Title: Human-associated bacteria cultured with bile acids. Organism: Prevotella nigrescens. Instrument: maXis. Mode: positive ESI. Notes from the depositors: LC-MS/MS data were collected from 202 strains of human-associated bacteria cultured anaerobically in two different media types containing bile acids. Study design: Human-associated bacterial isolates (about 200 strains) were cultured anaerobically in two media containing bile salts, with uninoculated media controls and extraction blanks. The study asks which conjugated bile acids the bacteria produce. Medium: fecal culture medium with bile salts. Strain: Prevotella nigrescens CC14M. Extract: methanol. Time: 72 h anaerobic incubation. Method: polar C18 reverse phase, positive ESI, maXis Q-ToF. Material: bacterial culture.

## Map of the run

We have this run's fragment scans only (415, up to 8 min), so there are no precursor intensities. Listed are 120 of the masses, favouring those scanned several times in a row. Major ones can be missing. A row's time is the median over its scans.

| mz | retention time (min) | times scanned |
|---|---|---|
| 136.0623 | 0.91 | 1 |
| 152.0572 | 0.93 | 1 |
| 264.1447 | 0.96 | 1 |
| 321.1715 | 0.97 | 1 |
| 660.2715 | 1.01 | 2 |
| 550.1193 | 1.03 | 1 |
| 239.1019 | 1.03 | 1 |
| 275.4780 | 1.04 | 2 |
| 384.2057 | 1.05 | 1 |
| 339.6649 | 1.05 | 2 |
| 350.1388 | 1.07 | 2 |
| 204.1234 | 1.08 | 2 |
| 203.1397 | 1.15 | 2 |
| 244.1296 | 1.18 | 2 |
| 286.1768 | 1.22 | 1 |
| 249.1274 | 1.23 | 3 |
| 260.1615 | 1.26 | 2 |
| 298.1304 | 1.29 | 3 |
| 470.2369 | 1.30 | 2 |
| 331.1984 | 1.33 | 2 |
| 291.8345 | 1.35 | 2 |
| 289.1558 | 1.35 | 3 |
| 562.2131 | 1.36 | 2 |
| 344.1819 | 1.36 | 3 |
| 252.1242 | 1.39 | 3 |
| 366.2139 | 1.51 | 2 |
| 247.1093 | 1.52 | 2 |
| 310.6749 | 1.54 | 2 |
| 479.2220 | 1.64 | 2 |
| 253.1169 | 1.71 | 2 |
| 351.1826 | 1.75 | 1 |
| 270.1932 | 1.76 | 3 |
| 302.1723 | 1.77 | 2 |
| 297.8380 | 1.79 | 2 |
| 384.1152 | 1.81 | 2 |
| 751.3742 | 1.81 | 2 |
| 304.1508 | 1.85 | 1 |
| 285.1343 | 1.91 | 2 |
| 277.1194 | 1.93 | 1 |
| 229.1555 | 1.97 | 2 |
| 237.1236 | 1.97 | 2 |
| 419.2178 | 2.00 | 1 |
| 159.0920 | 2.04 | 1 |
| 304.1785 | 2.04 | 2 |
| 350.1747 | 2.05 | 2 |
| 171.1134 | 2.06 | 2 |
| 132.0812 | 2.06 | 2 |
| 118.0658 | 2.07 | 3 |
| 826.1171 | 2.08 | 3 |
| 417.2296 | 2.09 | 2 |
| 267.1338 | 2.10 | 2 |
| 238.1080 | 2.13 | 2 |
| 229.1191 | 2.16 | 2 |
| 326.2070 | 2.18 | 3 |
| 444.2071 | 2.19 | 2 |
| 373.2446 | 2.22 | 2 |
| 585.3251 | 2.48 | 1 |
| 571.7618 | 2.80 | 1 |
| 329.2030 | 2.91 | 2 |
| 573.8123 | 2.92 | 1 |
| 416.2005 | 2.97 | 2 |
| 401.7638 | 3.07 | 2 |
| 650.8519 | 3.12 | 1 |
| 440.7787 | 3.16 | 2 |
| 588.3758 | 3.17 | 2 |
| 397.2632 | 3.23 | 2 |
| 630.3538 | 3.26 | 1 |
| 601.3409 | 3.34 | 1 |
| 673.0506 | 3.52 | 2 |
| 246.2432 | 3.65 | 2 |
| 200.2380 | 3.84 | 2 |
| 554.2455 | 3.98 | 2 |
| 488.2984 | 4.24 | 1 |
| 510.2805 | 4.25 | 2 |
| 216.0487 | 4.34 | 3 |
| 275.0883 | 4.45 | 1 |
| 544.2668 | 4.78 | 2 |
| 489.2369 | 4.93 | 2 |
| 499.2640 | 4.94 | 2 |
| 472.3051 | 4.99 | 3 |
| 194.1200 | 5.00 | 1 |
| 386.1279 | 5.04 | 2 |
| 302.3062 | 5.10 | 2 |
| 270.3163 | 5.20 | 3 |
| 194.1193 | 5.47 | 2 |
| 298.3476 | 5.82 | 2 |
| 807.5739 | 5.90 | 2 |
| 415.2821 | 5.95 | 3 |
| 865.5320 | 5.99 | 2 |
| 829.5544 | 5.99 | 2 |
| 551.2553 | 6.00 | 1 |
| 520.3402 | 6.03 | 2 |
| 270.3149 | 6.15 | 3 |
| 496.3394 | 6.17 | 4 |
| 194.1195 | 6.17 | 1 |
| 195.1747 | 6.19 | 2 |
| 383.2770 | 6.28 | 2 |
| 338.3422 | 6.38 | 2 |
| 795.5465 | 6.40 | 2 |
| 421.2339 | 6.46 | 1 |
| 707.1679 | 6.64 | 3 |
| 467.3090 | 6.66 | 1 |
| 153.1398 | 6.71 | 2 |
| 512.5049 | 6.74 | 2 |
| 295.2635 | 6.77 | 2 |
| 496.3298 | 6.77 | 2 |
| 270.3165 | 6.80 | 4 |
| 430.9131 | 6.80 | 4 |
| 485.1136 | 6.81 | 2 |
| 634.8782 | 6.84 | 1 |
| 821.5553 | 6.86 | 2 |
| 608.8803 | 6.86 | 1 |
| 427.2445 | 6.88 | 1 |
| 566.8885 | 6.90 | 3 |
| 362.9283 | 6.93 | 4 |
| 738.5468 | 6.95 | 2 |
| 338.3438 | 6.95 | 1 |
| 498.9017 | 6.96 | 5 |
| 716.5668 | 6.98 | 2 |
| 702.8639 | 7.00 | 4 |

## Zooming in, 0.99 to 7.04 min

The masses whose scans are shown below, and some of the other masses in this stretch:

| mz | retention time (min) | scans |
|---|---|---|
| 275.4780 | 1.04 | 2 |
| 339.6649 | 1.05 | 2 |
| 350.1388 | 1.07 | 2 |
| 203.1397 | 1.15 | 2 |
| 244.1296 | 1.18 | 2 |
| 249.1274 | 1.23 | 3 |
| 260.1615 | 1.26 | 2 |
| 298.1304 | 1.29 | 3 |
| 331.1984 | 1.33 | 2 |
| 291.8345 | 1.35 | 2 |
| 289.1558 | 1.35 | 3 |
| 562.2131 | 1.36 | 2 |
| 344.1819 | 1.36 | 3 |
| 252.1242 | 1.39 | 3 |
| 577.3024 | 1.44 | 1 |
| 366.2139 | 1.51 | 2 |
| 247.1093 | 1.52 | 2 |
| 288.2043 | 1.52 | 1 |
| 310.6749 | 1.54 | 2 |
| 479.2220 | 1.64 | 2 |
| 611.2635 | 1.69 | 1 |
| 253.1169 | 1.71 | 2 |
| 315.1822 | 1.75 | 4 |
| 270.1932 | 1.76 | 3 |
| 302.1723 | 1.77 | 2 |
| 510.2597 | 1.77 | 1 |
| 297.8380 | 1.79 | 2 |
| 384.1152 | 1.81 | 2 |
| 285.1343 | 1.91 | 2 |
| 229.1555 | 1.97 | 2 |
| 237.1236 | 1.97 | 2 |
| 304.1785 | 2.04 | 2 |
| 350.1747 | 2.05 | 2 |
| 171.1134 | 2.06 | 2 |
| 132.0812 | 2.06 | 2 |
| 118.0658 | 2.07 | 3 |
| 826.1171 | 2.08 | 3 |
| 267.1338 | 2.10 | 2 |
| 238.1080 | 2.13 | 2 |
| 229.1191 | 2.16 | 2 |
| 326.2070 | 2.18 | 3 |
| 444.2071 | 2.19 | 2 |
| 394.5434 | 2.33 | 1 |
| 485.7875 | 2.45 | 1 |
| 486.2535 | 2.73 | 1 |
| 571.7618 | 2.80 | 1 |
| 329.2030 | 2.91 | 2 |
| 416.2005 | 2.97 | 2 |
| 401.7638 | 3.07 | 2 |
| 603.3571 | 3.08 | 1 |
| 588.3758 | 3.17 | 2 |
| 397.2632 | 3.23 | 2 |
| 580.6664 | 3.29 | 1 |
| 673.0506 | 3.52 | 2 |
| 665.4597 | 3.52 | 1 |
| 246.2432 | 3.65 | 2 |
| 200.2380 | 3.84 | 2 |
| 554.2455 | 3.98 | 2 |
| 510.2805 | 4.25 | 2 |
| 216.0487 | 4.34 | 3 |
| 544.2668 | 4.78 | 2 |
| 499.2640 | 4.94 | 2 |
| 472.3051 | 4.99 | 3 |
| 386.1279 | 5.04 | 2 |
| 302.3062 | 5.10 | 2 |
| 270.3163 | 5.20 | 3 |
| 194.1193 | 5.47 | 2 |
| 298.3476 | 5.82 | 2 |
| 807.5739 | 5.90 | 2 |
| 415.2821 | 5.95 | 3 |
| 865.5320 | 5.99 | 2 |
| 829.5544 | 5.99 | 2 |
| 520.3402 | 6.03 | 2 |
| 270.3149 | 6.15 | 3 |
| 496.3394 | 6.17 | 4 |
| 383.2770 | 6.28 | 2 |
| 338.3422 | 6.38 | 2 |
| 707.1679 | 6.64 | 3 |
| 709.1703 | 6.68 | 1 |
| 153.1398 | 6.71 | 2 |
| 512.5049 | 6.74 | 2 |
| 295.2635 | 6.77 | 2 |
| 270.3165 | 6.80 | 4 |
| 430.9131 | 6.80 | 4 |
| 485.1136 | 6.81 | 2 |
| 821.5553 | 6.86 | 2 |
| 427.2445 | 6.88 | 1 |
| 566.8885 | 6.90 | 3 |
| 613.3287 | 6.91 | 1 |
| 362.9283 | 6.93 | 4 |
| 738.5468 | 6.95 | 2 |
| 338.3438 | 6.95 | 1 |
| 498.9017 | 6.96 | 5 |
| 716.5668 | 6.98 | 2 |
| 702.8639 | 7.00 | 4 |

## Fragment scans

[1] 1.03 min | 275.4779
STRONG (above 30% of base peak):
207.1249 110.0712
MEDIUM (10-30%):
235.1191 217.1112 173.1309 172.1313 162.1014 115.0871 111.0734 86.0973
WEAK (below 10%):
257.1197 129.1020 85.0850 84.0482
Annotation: No annotation.

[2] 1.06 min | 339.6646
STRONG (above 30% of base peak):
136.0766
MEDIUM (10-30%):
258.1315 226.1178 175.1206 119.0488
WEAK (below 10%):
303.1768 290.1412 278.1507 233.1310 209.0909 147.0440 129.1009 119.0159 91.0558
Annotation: Low-mass fragments fit 136.0766 C8H10NO+.

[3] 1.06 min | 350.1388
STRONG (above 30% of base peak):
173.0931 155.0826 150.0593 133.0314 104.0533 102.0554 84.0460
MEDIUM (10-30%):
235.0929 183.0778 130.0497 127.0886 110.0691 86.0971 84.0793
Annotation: [M+H]+ of C13H23N3O6S; a weak lead is Glu-Ala-Met, CSCCC(NC(=O)C(C)NC(=O)C(N)CCC(=O)O)C(=O)O or something close to it.
Annotated peaks: 86.0971 C5H12N+; 102.0554 C4H8NO2+; 104.0533 C4H10NS+; 130.0497 C5H8NO3+; 133.0314 C5H9O2S+; 150.0593 C5H12NO2S+; 155.0826 C7H11N2O2+ (C6H13NO4S lost); 173.0931 C7H13N2O3+ (C6H11NO3S lost); 183.0778 C8H11N2O3+ (C5H13NO3S lost); 235.0929 C8H15N2O6+ (C5H9NS lost)

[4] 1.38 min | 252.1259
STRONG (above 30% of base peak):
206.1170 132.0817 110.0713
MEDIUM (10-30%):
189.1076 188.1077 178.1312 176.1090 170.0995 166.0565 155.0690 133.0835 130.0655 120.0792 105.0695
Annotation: Low-mass fragments fit 132.0817 C9H10N+, 130.0655 C9H8N+.

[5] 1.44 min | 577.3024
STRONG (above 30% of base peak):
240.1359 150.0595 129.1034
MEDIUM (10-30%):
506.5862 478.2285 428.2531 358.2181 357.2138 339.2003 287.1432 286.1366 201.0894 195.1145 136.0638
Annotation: Low-mass fragments fit 129.1034 C6H13N2O+.

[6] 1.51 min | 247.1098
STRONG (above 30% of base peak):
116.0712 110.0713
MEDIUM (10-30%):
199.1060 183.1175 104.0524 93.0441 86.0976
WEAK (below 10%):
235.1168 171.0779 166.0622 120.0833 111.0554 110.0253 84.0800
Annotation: [M+H]+ of C10H18N2O3S; a weak lead is Methionylproline, CSCCC(N)C(=O)N1CCCC1C(=O)O or something close to it. A better scan would help confirm this.
Annotated peaks: 84.0800 C5H10N+ (C5H9NO3S lost); 86.0976 C5H12N+ (C5H7NO3S lost); 93.0441 C5H5N2+; 104.0524 C4H10NS+ (C6H9NO3 lost); 111.0554 C5H7N2O+ (C5H12O2S lost); 116.0712 C5H10NO2+ (C5H9NOS lost); 120.0833 C5H14NS+ (C5H5NO3 lost); 171.0779 C7H11N2O3+ (C3H8S lost)

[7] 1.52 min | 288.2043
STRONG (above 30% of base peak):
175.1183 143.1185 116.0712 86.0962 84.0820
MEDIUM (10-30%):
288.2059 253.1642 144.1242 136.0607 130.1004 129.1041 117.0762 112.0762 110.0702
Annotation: Ion formula probably C12H26N5O3+.
Annotated peaks: 84.0820 C5H10N+; 86.0962 C5H12N+; 110.0702 C5H8N3+ (C7H18N2O3 lost); 112.0762 C6H10NO+ (C6H16N4O2 lost); 116.0712 C5H10NO2+ (C7H16N4O lost); 136.0607 C5H6N5+; 143.1185 C7H15N2O+ (C5H11N3O2 lost); 175.1183 C6H15N4O2+ (C6H11NO lost); 288.2059 precursor
Possible structures for C12H25N5O3 [M+H]+ (probability): LR dipeptide, CC(C)CC(N)C(=O)NC(CCCN=C(N)N)C(=O)O: 23%; isoleucylarginine, CCC(C)C(N)C(=O)NC(CCCN=C(N)N)C(=O)O: 14%; not listed: 63%

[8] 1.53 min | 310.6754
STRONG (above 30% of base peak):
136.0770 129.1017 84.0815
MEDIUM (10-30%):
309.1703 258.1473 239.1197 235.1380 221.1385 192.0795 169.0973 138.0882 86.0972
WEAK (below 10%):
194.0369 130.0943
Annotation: Low-mass fragments fit 86.0972 C5H12N+, 84.0815 C5H10N+.

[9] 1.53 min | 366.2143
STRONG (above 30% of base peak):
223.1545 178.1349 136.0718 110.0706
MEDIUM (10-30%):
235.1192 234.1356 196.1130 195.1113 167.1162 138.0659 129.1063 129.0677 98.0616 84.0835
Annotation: Ion formula probably C17H28N5O4+.
Annotated peaks: 110.0706 C5H8N3+; 136.0718 C3H10N3O3+; 138.0659 C6H8N3O+; 178.1349 C10H16N3+ (C7H12N2O4 lost); 196.1130 C14H14N+; 223.1545 C11H19N4O+ (C6H9NO3 lost); 234.1356 C11H16N5O+ (C6H12O3 lost); 235.1192 C11H15N4O2+ (C6H13NO2 lost)
Possible structures for C17H27N5O4 [M+H]+ (probability): CCC(C)C(NC(=O)C(N)Cc1cnc[nH]1)C(=O)N1CCCC1C(=O)O: 16%; CCC(C)C(N)C(=O)NC(Cc1cnc[nH]1)C(=O)N1CCCC1C(=O)O: 10%; CC(C)CC(NC(=O)C(N)Cc1cnc[nH]1)C(=O)N1CCCC1C(=O)O: 6%; CC(C)CC(NC(=O)C(Cc1cnc[nH]1)NC(=O)C1CCCN1)C(=O)O: 5%; CC(C)CC(NC(=O)C1CCCN1C(=O)C(N)Cc1cnc[nH]1)C(=O)O: 5%; not listed: 58%

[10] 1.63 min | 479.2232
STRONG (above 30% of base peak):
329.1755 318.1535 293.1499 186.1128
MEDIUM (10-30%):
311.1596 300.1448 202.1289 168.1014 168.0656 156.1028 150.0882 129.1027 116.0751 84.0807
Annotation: Low-mass fragments fit 84.0807 C5H10N+.

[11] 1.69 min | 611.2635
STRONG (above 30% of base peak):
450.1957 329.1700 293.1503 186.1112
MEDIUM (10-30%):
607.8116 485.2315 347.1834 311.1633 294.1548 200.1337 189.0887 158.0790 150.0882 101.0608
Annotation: Low-mass fragments fit 101.0608 C5H9O2+.

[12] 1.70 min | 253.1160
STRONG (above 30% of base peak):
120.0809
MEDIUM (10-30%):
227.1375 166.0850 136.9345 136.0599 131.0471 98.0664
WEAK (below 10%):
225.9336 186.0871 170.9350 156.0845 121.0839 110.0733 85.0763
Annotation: Low-mass fragments fit 85.0763 C4H9N2+.

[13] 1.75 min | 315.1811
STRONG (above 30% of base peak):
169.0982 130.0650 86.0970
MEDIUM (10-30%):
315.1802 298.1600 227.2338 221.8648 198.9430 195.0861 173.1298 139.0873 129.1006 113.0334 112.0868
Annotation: Ion formula probably C17H23N4O2+. A better scan would help confirm this.

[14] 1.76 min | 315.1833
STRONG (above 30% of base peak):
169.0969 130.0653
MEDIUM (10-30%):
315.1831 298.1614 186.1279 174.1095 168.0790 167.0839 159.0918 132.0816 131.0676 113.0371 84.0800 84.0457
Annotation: C17H23N4O2+; most likely C17H22N4O2 as [M+H]+. No structure assigned. A better scan would help confirm this.
Annotated peaks: 84.0457 C4H6NO+; 84.0800 C5H10N+; 130.0653 C9H8N+ (C8H15N3O2 lost); 132.0816 C9H10N+ (C8H13N3O2 lost); 159.0918 C10H11N2+ (C7H12N2O2 lost); 169.0969 C8H13N2O2+ (C9H10N2 lost); 186.1279 C13H16N+ (C4H7N3O2 lost); 315.1831 precursor

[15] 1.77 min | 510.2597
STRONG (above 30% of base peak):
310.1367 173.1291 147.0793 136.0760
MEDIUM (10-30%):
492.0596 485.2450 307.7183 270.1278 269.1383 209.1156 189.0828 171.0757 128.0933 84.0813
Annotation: Low-mass fragments fit 84.0813 C5H10N+.

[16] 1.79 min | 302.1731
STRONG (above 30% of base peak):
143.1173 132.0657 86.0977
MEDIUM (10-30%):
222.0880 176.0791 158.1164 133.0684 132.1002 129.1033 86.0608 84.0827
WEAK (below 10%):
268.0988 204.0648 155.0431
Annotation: C13H24N3O5+; most likely C13H23N3O5 as [M+H]+. No structure assigned. A better scan would help confirm this.
Annotated peaks: 86.0608 C4H8NO+; 86.0977 C5H12N+; 129.1033 C6H13N2O+ (C7H11NO4 lost); 132.0657 C5H10NO3+ (C8H14N2O2 lost); 143.1173 C7H15N2O+ (C6H9NO4 lost); 222.0880 C10H12N3O3+
Possible structures for C13H23N3O5 [M+H]+ (probability): CC(C)CC(NC(=O)CN)C(=O)N1CC(O)CC1C(=O)O: 16%; CCC(C)C(NC(=O)CN)C(=O)N1CC(O)CC1C(=O)O (in silico): 3%; CC(C)CC(N)C(=O)NCC(=O)N1CC(O)CC1C(=O)O (in silico): 3%; not listed: 78%

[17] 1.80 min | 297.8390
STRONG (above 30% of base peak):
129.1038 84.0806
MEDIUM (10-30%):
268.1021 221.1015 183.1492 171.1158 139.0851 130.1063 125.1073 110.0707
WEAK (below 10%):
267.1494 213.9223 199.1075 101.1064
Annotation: Low-mass fragments fit 84.0806 C5H10N+.

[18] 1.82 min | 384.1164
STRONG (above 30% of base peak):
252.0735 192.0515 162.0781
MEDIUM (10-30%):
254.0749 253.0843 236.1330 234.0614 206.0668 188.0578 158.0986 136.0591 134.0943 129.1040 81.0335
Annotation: Likely S-N6-succinyladenosine, O=C(O)CC(Nc1ncnc2c1ncn2C1OC(CO)C(O)C1O)C(=O)O (C14H17N5O8, [M+H]+).
Annotated peaks: 81.0335 C5H5O+; 162.0781 C7H8N5+; 188.0578 C8H6N5O+ (C6H12O7 lost); 252.0735 C9H10N5O4+ (C5H8O4 lost); 253.0843 C11H13N2O5+ (C3H5N3O3 lost)
Possible structures for C14H17N5O8 [M+H]+ (probability): S-N6-succinyladenosine, O=C(O)CC(Nc1ncnc2c1ncn2C1OC(CO)C(O)C1O)C(=O)O: 80%; not listed: 20%

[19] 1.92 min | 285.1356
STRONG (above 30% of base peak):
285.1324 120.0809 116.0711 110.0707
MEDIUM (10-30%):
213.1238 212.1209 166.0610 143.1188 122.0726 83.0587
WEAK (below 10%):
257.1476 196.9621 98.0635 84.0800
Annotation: C15H17N4O2+; most likely C15H16N4O2 as [M+H]+. No structure assigned. A better scan would help confirm this.
Annotated peaks: 84.0800 C5H10N+; 110.0707 C5H8N3+ (C10H9NO2 lost); 116.0711 C5H10NO2+ (C10H7N3 lost); 120.0809 C8H10N+ (C7H7N3O2 lost); 166.0610 C7H8N3O2+ (C8H9N lost); 285.1324 precursor
Possible structures for C15H16N4O2 [M+H]+ (probability): CYCLO(-HIS-PHE), O=C1NC(Cc2cnc[nH]2)C(=O)NC1Cc1ccccc1: 32%; not listed: 68%

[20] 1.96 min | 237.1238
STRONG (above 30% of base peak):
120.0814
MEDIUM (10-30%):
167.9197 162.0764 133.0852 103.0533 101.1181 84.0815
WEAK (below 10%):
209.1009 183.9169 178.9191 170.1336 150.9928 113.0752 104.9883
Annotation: C12H17N2O3+; most likely C12H16N2O3 as [M+H]+. No structure assigned. Class: Carboxylic acids and derivatives.
Annotated peaks: 84.0815 C5H10N+ (C7H7NO3 lost); 103.0533 C8H7+ (C4H10N2O3 lost); 120.0814 C8H10N+ (C4H7NO3 lost)

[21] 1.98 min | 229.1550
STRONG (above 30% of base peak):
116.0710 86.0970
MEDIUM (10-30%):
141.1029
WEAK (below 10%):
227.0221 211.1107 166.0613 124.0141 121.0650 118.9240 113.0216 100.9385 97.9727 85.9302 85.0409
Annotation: C11H21N2O3+; most likely C11H20N2O3 as [M+H]+. No structure assigned. Class: Carboxylic acids and derivatives.
Annotated peaks: 85.0409 C3H5N2O+ (C8H16O2 lost); 86.0970 C5H12N+ (C6H9NO3 lost); 116.0710 C5H10NO2+ (C6H11NO lost); 121.0650 C8H9O+; 141.1029 C7H13N2O+ (C4H8O2 lost)
Possible structures for C11H20N2O3 [M+H]+ (probability): H-Ile-Pro-OH, CCC(C)C(N)C(=O)N1CCCC1C(=O)O: 15%; Leucylproline, CC(C)CC(N)C(=O)N1CCCC1C(=O)O: 11%; not listed: 74%

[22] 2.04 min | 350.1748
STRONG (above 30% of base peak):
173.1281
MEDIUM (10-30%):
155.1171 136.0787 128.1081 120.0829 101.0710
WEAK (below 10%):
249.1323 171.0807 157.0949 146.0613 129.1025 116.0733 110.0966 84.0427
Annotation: [M+H]+ of C14H27N3O5S; a weak lead is Thr-Val-Met, CSCCC(NC(=O)C(NC(=O)C(N)C(C)O)C(C)C)C(=O)O or something close to it.
Annotated peaks: 101.0710 C4H9N2O+; 110.0966 C7H12N+; 128.1081 C7H14NO+; 129.1025 C6H13N2O+; 136.0787 C5H14NOS+; 146.0613 C9H8NO+; 155.1171 C8H15N2O+ (C6H13NO4S lost); 171.0807 C12H11O+; 173.1281 C8H17N2O2+ (C6H11NO3S lost)

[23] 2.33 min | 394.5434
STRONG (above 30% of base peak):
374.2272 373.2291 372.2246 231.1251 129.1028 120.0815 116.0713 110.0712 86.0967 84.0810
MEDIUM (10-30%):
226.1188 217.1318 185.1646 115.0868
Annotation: Low-mass fragments fit 120.0815 C8H10N+, 116.0713 C5H10NO2+, 115.0868 C5H11N2O+, 86.0967 C5H12N+, 84.0810 C5H10N+.

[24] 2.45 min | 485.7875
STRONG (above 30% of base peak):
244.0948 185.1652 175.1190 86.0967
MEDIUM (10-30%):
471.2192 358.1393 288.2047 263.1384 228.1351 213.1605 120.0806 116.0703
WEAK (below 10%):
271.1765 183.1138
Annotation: Low-mass fragments fit 120.0806 C8H10N+, 116.0703 C5H10NO2+, 86.0967 C5H12N+.

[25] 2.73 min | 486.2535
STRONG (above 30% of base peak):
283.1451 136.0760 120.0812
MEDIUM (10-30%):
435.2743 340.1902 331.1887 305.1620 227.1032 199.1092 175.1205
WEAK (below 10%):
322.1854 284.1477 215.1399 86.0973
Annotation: Low-mass fragments fit 120.0812 C8H10N+, 86.0973 C5H12N+.

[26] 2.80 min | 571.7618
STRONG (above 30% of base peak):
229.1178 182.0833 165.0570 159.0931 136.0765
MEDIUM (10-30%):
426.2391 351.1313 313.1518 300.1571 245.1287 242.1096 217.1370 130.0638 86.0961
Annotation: Low-mass fragments fit 86.0961 C5H12N+.

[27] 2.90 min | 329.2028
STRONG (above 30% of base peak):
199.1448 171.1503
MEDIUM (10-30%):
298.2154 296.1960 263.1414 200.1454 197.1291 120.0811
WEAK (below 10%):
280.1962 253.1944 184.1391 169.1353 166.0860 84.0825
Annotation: Low-mass fragments fit 171.1503 C9H19N2O+, 120.0811 C8H10N+.

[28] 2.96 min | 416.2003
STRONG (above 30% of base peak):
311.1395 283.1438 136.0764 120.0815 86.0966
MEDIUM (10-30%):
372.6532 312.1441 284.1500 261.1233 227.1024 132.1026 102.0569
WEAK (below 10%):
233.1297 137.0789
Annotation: Low-mass fragments fit 120.0815 C8H10N+, 86.0966 C5H12N+.

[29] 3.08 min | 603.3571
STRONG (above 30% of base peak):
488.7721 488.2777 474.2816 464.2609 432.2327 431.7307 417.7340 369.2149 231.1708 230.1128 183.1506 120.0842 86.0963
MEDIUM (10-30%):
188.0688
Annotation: Low-mass fragments fit 86.0963 C5H12N+.

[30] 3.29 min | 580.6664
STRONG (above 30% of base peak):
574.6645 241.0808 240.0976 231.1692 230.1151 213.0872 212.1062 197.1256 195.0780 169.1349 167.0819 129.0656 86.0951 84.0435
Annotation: Low-mass fragments fit 169.1349 C9H17N2O+.

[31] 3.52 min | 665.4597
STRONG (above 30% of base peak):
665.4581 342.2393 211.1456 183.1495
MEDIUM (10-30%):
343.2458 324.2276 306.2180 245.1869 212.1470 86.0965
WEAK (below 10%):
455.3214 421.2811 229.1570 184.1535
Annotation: C34H61N6O7+; most likely C34H60N6O7 as [M+H]+. No structure assigned.
Annotated peaks: 86.0965 C5H12N+; 183.1495 C10H19N2O+; 211.1456 C11H19N2O2+; 245.1869 C12H25N2O3+; 306.2180 C17H28N3O2+; 324.2276 C17H30N3O3+; 342.2393 C17H32N3O4+; 421.2811 C22H37N4O4+; 665.4581 precursor

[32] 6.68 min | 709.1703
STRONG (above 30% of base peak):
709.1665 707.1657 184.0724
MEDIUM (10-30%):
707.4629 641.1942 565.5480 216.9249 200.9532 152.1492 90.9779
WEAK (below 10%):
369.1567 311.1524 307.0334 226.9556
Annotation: No confident match or formula.

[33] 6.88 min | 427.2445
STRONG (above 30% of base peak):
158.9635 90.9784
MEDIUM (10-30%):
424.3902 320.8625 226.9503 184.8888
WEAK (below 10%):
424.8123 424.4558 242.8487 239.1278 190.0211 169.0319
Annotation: Ion formula probably C24H36NaO5+. A better scan would help confirm this. Much of the strong signal is not assigned to this ion.

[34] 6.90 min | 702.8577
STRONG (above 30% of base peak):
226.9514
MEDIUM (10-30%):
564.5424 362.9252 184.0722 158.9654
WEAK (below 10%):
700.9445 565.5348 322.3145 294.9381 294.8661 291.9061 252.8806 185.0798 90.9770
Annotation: Reads as salt cluster ion (C7H14O21P2Na9+). A better scan would help confirm this.

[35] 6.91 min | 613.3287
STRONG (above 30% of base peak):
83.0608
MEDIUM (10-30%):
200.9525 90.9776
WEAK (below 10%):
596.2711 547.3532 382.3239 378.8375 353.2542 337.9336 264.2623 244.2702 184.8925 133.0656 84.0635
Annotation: Ion formula probably C34H37N12+. A better scan would help confirm this.
Annotated peaks: 83.0608 C4H7N2+

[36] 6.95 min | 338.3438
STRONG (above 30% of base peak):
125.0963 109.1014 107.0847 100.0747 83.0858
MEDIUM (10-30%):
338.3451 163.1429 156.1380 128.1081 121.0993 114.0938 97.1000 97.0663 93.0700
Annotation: Ion formula probably C22H44NO+.
Annotated peaks: 83.0858 C6H11+; 93.0700 C7H9+; 97.0663 C6H9O+; 97.1000 C7H13+; 100.0747 C5H10NO+; 107.0847 C8H11+; 109.1014 C8H13+; 125.0963 C8H13O+; 128.1081 C7H14NO+; 156.1380 C9H18NO+ (C13H26 lost); 338.3451 precursor

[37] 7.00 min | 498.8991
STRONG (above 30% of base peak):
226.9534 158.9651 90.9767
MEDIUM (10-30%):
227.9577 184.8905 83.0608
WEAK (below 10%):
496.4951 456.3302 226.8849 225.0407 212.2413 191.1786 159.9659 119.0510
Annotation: Reads as salt cluster ion.

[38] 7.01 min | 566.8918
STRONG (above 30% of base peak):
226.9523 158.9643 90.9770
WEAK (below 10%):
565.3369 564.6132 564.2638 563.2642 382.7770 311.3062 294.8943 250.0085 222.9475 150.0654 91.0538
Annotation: Reads as salt cluster ion.

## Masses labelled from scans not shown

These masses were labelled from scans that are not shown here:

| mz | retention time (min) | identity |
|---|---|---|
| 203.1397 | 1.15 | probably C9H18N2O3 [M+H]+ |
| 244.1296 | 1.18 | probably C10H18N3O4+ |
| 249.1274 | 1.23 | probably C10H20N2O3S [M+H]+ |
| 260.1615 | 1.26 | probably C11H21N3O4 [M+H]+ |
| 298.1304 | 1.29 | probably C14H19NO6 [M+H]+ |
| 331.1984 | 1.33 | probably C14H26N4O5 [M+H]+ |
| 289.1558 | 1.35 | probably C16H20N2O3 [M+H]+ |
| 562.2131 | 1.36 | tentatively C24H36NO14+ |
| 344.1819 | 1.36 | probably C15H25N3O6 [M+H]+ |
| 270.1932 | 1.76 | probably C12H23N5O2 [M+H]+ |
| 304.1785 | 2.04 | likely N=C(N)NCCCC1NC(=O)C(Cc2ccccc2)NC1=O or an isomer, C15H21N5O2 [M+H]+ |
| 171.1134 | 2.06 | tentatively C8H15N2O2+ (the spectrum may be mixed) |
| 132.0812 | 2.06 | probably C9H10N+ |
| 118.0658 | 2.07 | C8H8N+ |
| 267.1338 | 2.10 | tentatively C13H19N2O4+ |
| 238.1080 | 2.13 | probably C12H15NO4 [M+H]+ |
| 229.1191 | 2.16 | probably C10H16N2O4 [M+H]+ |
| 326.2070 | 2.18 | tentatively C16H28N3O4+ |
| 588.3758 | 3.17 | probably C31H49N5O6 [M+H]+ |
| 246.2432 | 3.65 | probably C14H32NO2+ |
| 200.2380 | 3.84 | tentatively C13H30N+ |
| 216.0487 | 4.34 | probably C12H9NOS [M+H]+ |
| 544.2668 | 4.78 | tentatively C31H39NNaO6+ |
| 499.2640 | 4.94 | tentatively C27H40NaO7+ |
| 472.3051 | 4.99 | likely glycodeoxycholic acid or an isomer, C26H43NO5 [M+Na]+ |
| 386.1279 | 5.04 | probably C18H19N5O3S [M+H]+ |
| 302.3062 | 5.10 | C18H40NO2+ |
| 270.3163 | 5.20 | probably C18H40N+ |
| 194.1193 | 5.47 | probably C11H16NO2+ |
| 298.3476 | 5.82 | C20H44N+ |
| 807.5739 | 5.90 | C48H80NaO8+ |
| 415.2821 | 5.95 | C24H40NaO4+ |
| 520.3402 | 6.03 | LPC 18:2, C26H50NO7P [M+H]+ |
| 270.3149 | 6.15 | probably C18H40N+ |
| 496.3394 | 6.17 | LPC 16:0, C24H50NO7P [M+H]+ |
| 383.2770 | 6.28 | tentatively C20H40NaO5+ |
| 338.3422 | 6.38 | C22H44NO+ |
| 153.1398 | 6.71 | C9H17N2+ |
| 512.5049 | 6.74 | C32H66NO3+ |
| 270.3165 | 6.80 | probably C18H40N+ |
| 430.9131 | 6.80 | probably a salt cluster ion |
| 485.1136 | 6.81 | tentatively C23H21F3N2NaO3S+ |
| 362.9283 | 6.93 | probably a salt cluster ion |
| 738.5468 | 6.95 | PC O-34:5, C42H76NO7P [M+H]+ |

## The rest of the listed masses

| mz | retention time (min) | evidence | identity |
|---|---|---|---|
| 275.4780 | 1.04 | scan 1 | unassigned |
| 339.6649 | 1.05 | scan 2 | unassigned |
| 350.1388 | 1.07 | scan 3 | tentatively Glu-Ala-Met or an isomer, C13H23N3O6S [M+H]+ |
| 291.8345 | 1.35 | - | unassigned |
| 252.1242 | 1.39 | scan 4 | unassigned |
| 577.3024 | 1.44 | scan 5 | unassigned |
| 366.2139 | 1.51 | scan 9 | tentatively C17H28N5O4+ |
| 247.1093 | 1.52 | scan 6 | tentatively Methionylproline or an isomer, C10H18N2O3S [M+H]+ |
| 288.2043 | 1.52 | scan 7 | tentatively C12H26N5O3+ |
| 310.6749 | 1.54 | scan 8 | unassigned |
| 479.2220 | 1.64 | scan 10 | unassigned |
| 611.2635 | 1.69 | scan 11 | unassigned |
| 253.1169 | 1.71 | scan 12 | unassigned |
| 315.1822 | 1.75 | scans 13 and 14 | probably C17H22N4O2 [M+H]+ |
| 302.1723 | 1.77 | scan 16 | probably C13H23N3O5 [M+H]+ |
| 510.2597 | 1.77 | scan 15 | unassigned |
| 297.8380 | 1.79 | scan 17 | unassigned |
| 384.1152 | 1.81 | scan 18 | likely S-N6-succinyladenosine, C14H17N5O8 [M+H]+ |
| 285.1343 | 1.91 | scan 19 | probably C15H16N4O2 [M+H]+ |
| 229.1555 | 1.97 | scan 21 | probably C11H20N2O3 [M+H]+ |
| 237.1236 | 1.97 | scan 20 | probably C12H16N2O3 [M+H]+ |
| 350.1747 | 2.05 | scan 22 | tentatively Thr-Val-Met or an isomer, C14H27N3O5S [M+H]+ |
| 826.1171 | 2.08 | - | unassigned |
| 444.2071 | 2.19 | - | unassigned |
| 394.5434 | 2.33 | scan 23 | unassigned |
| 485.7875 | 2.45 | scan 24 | unassigned |
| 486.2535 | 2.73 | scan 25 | unassigned |
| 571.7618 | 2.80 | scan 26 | unassigned |
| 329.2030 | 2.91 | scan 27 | unassigned |
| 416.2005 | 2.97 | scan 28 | unassigned |
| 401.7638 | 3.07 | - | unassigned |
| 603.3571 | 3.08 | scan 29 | unassigned |
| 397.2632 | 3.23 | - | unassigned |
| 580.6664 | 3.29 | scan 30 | unassigned |
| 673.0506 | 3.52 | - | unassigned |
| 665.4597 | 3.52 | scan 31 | probably C34H60N6O7 [M+H]+ |
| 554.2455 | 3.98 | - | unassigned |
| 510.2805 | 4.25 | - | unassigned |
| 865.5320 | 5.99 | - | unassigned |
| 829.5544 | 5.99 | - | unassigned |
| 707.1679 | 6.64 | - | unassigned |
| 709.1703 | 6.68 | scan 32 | unassigned |
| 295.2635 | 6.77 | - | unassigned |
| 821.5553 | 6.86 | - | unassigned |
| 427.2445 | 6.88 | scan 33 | tentatively C24H36NaO5+ (the spectrum may be mixed) |
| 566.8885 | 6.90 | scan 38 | probably a salt cluster ion |
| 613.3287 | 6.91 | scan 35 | tentatively C34H37N12+ |
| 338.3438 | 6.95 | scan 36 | tentatively C22H44NO+ |
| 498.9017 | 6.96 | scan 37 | probably a salt cluster ion |
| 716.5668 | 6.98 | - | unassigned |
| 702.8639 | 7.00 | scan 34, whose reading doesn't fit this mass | unassigned |